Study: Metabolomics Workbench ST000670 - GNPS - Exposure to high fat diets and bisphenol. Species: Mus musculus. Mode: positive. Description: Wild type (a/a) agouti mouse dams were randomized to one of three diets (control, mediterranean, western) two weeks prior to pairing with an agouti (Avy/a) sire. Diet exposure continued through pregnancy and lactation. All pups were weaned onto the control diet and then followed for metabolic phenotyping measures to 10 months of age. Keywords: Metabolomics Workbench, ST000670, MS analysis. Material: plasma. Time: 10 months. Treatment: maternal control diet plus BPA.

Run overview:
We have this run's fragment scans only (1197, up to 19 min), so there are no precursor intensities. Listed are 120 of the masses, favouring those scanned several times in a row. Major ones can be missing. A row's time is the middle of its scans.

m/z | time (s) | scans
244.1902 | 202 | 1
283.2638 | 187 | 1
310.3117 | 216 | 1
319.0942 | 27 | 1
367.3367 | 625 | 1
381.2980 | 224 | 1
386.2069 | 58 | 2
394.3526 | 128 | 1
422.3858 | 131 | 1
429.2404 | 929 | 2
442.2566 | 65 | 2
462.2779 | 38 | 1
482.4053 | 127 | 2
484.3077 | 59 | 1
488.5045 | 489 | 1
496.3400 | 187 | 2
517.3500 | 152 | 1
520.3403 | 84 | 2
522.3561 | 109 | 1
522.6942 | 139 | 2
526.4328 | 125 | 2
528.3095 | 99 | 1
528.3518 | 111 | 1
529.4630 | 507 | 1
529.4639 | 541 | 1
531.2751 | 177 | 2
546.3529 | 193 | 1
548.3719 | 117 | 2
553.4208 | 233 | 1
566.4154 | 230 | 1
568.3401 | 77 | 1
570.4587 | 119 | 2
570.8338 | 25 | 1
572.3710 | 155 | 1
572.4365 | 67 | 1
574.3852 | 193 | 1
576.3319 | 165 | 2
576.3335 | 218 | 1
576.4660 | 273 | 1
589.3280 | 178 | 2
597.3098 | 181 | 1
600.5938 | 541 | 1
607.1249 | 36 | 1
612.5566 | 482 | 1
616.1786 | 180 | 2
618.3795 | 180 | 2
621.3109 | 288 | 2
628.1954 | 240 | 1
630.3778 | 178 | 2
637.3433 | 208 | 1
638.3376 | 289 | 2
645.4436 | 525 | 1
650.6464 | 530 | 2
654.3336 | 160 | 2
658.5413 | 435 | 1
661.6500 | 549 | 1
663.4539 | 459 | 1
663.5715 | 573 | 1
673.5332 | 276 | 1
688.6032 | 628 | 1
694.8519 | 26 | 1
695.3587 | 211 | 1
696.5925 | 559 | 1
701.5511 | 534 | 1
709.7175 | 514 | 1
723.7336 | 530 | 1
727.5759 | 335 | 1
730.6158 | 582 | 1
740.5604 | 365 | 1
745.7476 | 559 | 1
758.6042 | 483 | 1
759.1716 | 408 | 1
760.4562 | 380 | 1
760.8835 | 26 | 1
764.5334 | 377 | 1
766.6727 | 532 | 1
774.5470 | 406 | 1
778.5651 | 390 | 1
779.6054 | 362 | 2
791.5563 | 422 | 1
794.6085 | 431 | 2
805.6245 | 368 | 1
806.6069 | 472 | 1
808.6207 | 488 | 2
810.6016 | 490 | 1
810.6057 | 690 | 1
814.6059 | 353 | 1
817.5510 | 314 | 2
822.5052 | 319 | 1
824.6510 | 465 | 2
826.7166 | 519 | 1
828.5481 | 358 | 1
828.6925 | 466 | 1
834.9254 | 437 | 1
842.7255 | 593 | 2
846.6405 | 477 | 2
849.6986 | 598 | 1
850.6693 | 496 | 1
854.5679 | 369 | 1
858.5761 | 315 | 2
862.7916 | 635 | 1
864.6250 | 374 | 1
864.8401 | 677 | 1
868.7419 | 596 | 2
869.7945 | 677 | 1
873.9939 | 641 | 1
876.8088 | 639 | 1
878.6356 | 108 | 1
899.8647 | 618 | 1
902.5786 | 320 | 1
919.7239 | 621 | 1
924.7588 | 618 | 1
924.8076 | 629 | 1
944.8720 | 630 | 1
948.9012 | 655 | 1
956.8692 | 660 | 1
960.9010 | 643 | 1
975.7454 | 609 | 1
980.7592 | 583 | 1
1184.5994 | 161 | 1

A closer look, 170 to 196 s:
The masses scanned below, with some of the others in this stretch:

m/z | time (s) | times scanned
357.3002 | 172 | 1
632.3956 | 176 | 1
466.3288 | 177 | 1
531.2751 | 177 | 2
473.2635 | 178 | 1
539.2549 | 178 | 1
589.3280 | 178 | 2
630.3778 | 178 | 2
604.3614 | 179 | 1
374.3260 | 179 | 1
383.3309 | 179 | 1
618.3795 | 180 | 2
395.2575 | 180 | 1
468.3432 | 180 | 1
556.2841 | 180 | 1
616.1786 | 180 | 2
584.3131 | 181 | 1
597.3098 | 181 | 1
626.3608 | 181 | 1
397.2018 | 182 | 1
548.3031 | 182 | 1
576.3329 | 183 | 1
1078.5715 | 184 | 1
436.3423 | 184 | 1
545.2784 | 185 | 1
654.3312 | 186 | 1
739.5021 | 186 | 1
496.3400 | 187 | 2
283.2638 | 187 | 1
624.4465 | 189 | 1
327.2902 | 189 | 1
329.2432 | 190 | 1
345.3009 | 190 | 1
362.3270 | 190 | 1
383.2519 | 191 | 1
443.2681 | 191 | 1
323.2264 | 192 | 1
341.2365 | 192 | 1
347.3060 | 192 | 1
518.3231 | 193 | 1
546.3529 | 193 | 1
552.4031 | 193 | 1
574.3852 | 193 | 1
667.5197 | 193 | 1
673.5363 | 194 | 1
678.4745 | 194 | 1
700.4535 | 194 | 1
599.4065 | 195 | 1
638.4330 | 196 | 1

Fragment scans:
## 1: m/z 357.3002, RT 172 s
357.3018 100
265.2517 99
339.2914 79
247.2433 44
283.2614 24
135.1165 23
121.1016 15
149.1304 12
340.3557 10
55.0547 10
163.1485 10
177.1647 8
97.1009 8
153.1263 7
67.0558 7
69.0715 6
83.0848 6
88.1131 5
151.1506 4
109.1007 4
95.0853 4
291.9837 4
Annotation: Lipid MG 18:1 (C21H40O4, [M+H]+); chains and positions are not fixed.
Peak formulas, by exact mass:
  357.3018 = C21H41O4+ precursor
  339.2914 = C21H39O3+ (H2O lost)
  283.2614 = C18H35O2+ (C3H6O2 lost)
  265.2517 = C18H33O+ (C3H8O3 lost)
  247.2433 = C18H31+
  177.1647 = C13H21+
  163.1485 = C12H19+
  153.1263 = C10H17O+
  135.1165 = C10H15+
  121.1016 = C9H13+
  97.1009 = C7H13+
  83.0848 = C6H11+
  67.0558 = C5H7+
  55.0547 = C4H7+

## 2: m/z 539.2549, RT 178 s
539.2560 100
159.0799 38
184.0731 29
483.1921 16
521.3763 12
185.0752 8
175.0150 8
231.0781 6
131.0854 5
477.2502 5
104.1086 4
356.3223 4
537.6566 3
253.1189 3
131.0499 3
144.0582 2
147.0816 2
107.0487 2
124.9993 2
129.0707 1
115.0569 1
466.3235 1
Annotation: Losses from the precursor: C4H8 to 483.1921. By mass alone: 104.1086 C5H14NO+.

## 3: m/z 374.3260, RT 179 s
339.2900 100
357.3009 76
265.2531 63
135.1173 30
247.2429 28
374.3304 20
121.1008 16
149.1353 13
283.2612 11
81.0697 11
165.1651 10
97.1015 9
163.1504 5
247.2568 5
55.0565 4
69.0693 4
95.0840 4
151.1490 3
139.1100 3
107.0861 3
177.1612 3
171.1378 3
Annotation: Likely the lipid MG 18:1 (C21H40O4, [M+NH4]+).
Peak formulas, by exact mass:
  374.3304 = C21H44NO4+ precursor
  357.3009 = C21H41O4+ (NH3 lost)
  339.2900 = C21H39O3+ (H2O + NH3 lost)
  283.2612 = C18H35O2+ (C3H9NO2 lost)
  265.2531 = C18H33O+
  247.2429 = C18H31+
  165.1651 = C12H21+
  135.1173 = C10H15+
  121.1008 = C9H13+
  97.1015 = C7H13+
  81.0697 = C6H9+

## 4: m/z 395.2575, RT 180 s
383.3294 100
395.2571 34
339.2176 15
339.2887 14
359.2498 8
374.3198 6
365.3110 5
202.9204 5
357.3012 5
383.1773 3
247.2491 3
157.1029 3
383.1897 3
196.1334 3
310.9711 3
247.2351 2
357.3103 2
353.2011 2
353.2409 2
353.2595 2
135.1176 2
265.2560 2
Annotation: Comes out with scan 3, and the two masses fit one molecule, C21H40O4, as [M+NH4]+ there and [M+K]+ here. So this ion is probably C21H40KO4+.

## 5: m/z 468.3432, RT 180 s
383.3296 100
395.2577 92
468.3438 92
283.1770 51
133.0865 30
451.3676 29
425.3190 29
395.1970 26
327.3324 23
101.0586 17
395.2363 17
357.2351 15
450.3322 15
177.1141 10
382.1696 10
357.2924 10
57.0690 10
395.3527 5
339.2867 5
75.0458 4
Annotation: The ion is C23H51NO6P+. This scan alone may not settle the call.

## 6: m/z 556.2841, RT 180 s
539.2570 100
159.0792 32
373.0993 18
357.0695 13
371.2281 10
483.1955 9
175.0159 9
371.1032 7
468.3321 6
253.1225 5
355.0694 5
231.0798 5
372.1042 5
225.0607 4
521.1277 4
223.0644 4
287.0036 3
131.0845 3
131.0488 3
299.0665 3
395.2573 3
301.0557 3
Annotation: Losses from the precursor: NH3 to 539.2570. Formula candidates: C30H42N3O5S+, score 0.12.

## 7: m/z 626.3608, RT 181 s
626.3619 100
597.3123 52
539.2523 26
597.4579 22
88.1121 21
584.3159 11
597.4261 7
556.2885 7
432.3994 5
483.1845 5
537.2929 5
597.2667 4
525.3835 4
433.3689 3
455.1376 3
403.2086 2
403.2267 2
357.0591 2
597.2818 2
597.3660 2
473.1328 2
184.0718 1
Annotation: Losses from the precursor: C3H6 to 584.3159. By mass alone: 88.1121 C5H14N+.

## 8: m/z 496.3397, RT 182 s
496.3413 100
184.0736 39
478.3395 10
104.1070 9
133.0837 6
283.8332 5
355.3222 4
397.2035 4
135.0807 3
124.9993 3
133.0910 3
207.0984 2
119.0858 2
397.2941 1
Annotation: The ion is C24H51NO7P+.
Peak formulas, by exact mass:
  496.3413 = C24H51NO7P+ precursor
  355.3222 = C22H43O3+
  184.0736 = C5H15NO4P+
  135.0807 = C9H11O+
  124.9993 = C2H6O4P+
  119.0858 = C9H11+
  104.1070 = C5H14NO+

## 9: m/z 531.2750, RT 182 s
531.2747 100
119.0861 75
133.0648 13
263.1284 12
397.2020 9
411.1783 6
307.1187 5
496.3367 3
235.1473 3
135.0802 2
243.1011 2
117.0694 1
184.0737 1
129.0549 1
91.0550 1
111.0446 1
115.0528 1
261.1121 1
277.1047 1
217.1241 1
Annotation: Ion formula probably C33H39O6+. This ion alone may not settle the call.
Peak formulas, by exact mass:
  531.2747 = C33H39O6+ precursor
  411.1783 = C24H27O6+
  397.2020 = C24H29O5+
  307.1187 = C16H19O6+
  263.1284 = C15H19O4+
  133.0648 = C9H9O+
  119.0861 = C9H11+

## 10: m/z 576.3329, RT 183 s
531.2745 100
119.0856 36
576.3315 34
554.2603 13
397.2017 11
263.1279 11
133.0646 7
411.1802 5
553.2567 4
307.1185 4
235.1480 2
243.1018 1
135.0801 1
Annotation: Losses from the precursor: C2H7N to 531.2745. By mass alone: 119.0856 C9H11+. Formula candidates: C35H46NO6+, score 0.10; C28H51NO9P+, score 0.08.

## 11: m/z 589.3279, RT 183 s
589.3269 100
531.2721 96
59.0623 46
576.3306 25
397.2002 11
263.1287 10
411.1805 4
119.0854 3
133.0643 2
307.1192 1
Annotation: Ion formula probably C35H45N2O6+. This ion alone may not settle the call.
Peak formulas, by exact mass:
  589.3269 = C35H45N2O6+ precursor
  531.2721 = C33H39O6+ (C2H6N2 lost)
  411.1805 = C24H27O6+
  397.2002 = C24H29O5+
  263.1287 = C15H19O4+

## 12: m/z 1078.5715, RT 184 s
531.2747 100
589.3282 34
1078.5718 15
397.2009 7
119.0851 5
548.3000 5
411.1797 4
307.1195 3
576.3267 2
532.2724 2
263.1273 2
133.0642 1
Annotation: Ion formula probably C66H80NO12+. This ion alone may not settle the call. Some main peaks are unassigned, so the spectrum may be mixed.

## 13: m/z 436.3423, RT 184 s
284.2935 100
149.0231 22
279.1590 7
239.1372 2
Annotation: Ion formula probably C26H46NO4+.
Peak formulas, by exact mass:
  284.2935 = C18H38NO+
  279.1590 = C16H23O4+
  149.0231 = C8H5O3+

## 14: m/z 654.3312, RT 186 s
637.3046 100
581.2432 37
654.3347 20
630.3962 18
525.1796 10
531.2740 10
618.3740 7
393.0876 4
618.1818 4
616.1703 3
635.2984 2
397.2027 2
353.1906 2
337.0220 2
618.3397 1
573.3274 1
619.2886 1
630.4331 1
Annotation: Tentatively CC(C)(C)c1ccc(OP2(=O)OCC3(CO2)COP(=O)(Oc2ccc(C(C)(C)C)cc2C(C)(C)C)OC3)c(C(C)(C)C)c1 (C33H50O8P2, [M+NH4]+).
Peak formulas, by exact mass:
  654.3347 = C33H54NO8P2+ precursor
  637.3046 = C33H51O8P2+ (NH3 lost)
  581.2432 = C29H43O8P2+ (C4H11N lost)
  525.1796 = C25H35O8P2+
  393.0876 = C15H23O8P2+
Structure candidates for C33H50O8P2 [M+NH4]+, most likely first:
  CC(C)(C)c1ccc(OP2(=O)OCC3(CO2)COP(=O)(Oc2ccc(C(C)(C)C)cc2C(C)(C)C)OC3)c(C(C)(C)C)c1 0.60
  other 0.40

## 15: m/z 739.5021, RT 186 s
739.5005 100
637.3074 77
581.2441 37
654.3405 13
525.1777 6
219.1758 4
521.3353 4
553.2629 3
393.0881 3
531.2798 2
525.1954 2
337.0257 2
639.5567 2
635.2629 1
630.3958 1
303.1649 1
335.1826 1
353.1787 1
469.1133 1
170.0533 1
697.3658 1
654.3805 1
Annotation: Ion formula probably C41H71O11+. This scan alone may not settle the call. Some main peaks are unassigned, so the spectrum may be mixed.

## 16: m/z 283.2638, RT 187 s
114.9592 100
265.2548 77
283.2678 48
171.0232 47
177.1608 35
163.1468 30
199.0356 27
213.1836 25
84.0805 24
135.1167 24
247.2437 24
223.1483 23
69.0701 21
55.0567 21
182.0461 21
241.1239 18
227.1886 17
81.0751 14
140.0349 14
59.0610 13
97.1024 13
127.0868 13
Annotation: Losses from the precursor: 2 H2O to 247.2437. By mass alone: 97.1024 C7H13+, 69.0701 C5H9+, 59.0610 C2H7N2+.

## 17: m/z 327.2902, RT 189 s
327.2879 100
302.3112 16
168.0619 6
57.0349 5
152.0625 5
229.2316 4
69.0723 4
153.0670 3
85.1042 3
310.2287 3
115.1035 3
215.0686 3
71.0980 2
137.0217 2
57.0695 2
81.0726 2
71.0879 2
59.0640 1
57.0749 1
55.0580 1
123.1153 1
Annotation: Ion formula probably C20H39O3+. This scan alone may not settle the call.

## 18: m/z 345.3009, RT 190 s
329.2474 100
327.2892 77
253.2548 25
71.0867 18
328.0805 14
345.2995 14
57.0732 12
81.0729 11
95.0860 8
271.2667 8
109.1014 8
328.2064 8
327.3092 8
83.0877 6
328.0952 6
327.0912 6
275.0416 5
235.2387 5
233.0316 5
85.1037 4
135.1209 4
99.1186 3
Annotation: Ion formula probably C20H41O4+. This scan alone may not settle the call.

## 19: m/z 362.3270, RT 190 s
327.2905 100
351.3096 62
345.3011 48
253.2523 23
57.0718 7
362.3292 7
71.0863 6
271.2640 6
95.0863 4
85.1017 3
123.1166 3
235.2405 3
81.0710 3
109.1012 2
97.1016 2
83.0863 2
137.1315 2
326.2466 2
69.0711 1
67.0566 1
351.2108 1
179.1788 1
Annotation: Likely the lipid MG 17:0 (C20H40O4, [M+NH4]+).
Peak formulas, by exact mass:
  362.3292 = C20H44NO4+ precursor
  345.3011 = C20H41O4+ (NH3 lost)
  327.2905 = C20H39O3+ (H2O + NH3 lost)
  271.2640 = C17H35O2+ (C3H9NO2 lost)
  253.2523 = C17H33O+
  95.0863 = C7H11+
  71.0863 = C5H11+

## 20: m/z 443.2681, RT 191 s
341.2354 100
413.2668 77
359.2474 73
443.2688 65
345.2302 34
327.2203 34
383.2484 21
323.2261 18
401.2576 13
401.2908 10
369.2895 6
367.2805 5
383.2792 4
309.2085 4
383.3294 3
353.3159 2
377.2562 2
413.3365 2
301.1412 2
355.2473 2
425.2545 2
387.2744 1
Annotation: Losses from the precursor: C2H2O to 401.2576, C2H4O2 to 383.2484. Formula candidates: C24H35N4O4+, score 0.14.

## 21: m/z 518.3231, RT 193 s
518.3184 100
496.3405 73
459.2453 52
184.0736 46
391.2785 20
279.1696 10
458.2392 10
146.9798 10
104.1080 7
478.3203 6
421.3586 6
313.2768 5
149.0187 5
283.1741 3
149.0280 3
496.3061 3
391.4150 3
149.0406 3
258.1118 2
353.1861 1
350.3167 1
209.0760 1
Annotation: The ion is C24H50NNaO7P+. Likely class: Glycerophospholipids.
Peak formulas, by exact mass:
  518.3184 = C24H50NNaO7P+ precursor
  459.2453 = C21H41NaO7P+ (C3H9N lost)
  104.1080 = C5H14NO+

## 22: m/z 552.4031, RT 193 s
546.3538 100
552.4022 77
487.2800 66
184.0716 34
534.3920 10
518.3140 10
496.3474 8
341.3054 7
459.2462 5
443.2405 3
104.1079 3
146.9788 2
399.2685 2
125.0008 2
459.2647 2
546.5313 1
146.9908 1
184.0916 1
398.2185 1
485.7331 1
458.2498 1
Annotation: The ion is C28H59NO7P+. Some main peaks are unassigned, so the spectrum may be mixed.

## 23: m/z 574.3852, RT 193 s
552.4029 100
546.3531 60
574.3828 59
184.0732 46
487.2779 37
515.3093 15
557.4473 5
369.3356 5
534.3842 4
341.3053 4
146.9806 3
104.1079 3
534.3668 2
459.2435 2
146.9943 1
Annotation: The ion is C28H58NNaO7P+. Likely class: Glycerophospholipids.
Peak formulas, by exact mass:
  574.3828 = C28H58NNaO7P+ precursor
  546.3531 = C26H54NNaO7P+ (C2H4 lost)
  515.3093 = C25H49NaO7P+ (C3H9N lost)
  487.2779 = C23H45NaO7P+ (C5H13N lost)
  369.3356 = C23H45O3+

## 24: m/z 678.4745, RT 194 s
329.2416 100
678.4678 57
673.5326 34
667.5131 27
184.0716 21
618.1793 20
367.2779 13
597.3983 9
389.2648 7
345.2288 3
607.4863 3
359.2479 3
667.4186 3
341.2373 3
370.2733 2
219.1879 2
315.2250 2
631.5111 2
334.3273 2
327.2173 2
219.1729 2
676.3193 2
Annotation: Ion formula probably C35H69NO9P+. Likely class: Glycerophospholipids. This scan alone may not settle the call.

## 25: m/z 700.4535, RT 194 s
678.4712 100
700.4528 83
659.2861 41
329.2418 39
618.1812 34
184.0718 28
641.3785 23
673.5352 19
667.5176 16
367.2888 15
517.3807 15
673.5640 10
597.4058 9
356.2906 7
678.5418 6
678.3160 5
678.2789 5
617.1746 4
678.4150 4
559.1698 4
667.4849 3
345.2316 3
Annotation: Ion formula probably C35H68NNaO9P+. This scan alone may not settle the call. Some main peaks are unassigned, so the spectrum may be mixed.

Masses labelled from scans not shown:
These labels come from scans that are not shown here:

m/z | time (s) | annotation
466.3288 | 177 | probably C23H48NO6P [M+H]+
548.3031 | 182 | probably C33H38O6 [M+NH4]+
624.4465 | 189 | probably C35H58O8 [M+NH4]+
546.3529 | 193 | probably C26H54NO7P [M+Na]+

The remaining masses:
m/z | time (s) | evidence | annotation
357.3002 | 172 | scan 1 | MG 18:1, C21H40O4 [M+H]+
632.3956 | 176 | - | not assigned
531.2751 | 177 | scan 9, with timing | probably [M+H]+ of the molecule that gives 548.3031 (C33H38O6)
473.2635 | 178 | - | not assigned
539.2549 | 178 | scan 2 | not assigned
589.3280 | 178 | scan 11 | tentatively C35H45N2O6+
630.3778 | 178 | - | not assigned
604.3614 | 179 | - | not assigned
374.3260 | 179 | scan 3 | likely MG 18:1, C21H40O4 [M+NH4]+
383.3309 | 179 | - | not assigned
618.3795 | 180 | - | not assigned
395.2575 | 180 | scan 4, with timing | probably [M+K]+ of the molecule that gives 374.3260 (likely MG 18:1)
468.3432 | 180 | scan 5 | probably C23H51NO6P+
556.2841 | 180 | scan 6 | not assigned
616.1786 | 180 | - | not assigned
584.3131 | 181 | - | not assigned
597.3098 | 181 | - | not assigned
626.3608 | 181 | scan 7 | not assigned
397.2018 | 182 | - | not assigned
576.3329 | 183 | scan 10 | not assigned
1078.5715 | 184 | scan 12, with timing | probably [2M+NH4]+ of the molecule that gives 548.3031 (C33H38O6)
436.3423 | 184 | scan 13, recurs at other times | tentatively C26H46NO4+ (perhaps background, or a peak's tail)
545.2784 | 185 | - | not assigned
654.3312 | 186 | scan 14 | tentatively CC(C)(C)c1ccc(OP2(=O)OCC3(CO2)COP(=O)(Oc2ccc(C(C)(C)C)cc2C(C)(C)C)OC3)c(C(C)(C)C)c1, C33H50O8P2 [M+NH4]+, usually a lab contaminant
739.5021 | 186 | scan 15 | tentatively C41H71O11+ (the spectrum may be mixed)
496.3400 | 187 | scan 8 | C24H51NO7P+
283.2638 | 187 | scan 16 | not assigned
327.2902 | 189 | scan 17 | tentatively C20H39O3+
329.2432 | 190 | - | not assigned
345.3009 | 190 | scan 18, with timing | probably [M+H]+ of the molecule that gives 362.3270 (likely MG 17:0)
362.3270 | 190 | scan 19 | likely MG 17:0, C20H40O4 [M+NH4]+
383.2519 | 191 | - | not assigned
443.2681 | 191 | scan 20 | not assigned
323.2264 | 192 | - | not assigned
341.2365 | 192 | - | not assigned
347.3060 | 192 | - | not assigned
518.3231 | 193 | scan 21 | C24H50NNaO7P+
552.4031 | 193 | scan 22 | probably C28H59NO7P+ (the spectrum may be mixed)
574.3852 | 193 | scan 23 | C28H58NNaO7P+
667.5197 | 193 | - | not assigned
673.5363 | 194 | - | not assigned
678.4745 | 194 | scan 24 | tentatively C35H69NO9P+
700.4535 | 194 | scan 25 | tentatively C35H68NNaO9P+ (the spectrum may be mixed)
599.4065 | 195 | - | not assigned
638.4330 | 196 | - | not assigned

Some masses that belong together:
- At 179 s, 2 masses probably come from one molecule, likely MG 18:1 (C21H40O4): 374.3260 [M+NH4]+ and 395.2575 [M+K]+.
- At 182 s, 3 masses probably come from one molecule, C33H38O6: 548.3031 [M+NH4]+, 531.2751 [M+H]+ and 1078.5715 [2M+NH4]+.
- At 190 s, 2 masses probably come from one molecule, likely MG 17:0 (C20H40O4): 362.3270 [M+NH4]+ and 345.3009 [M+H]+.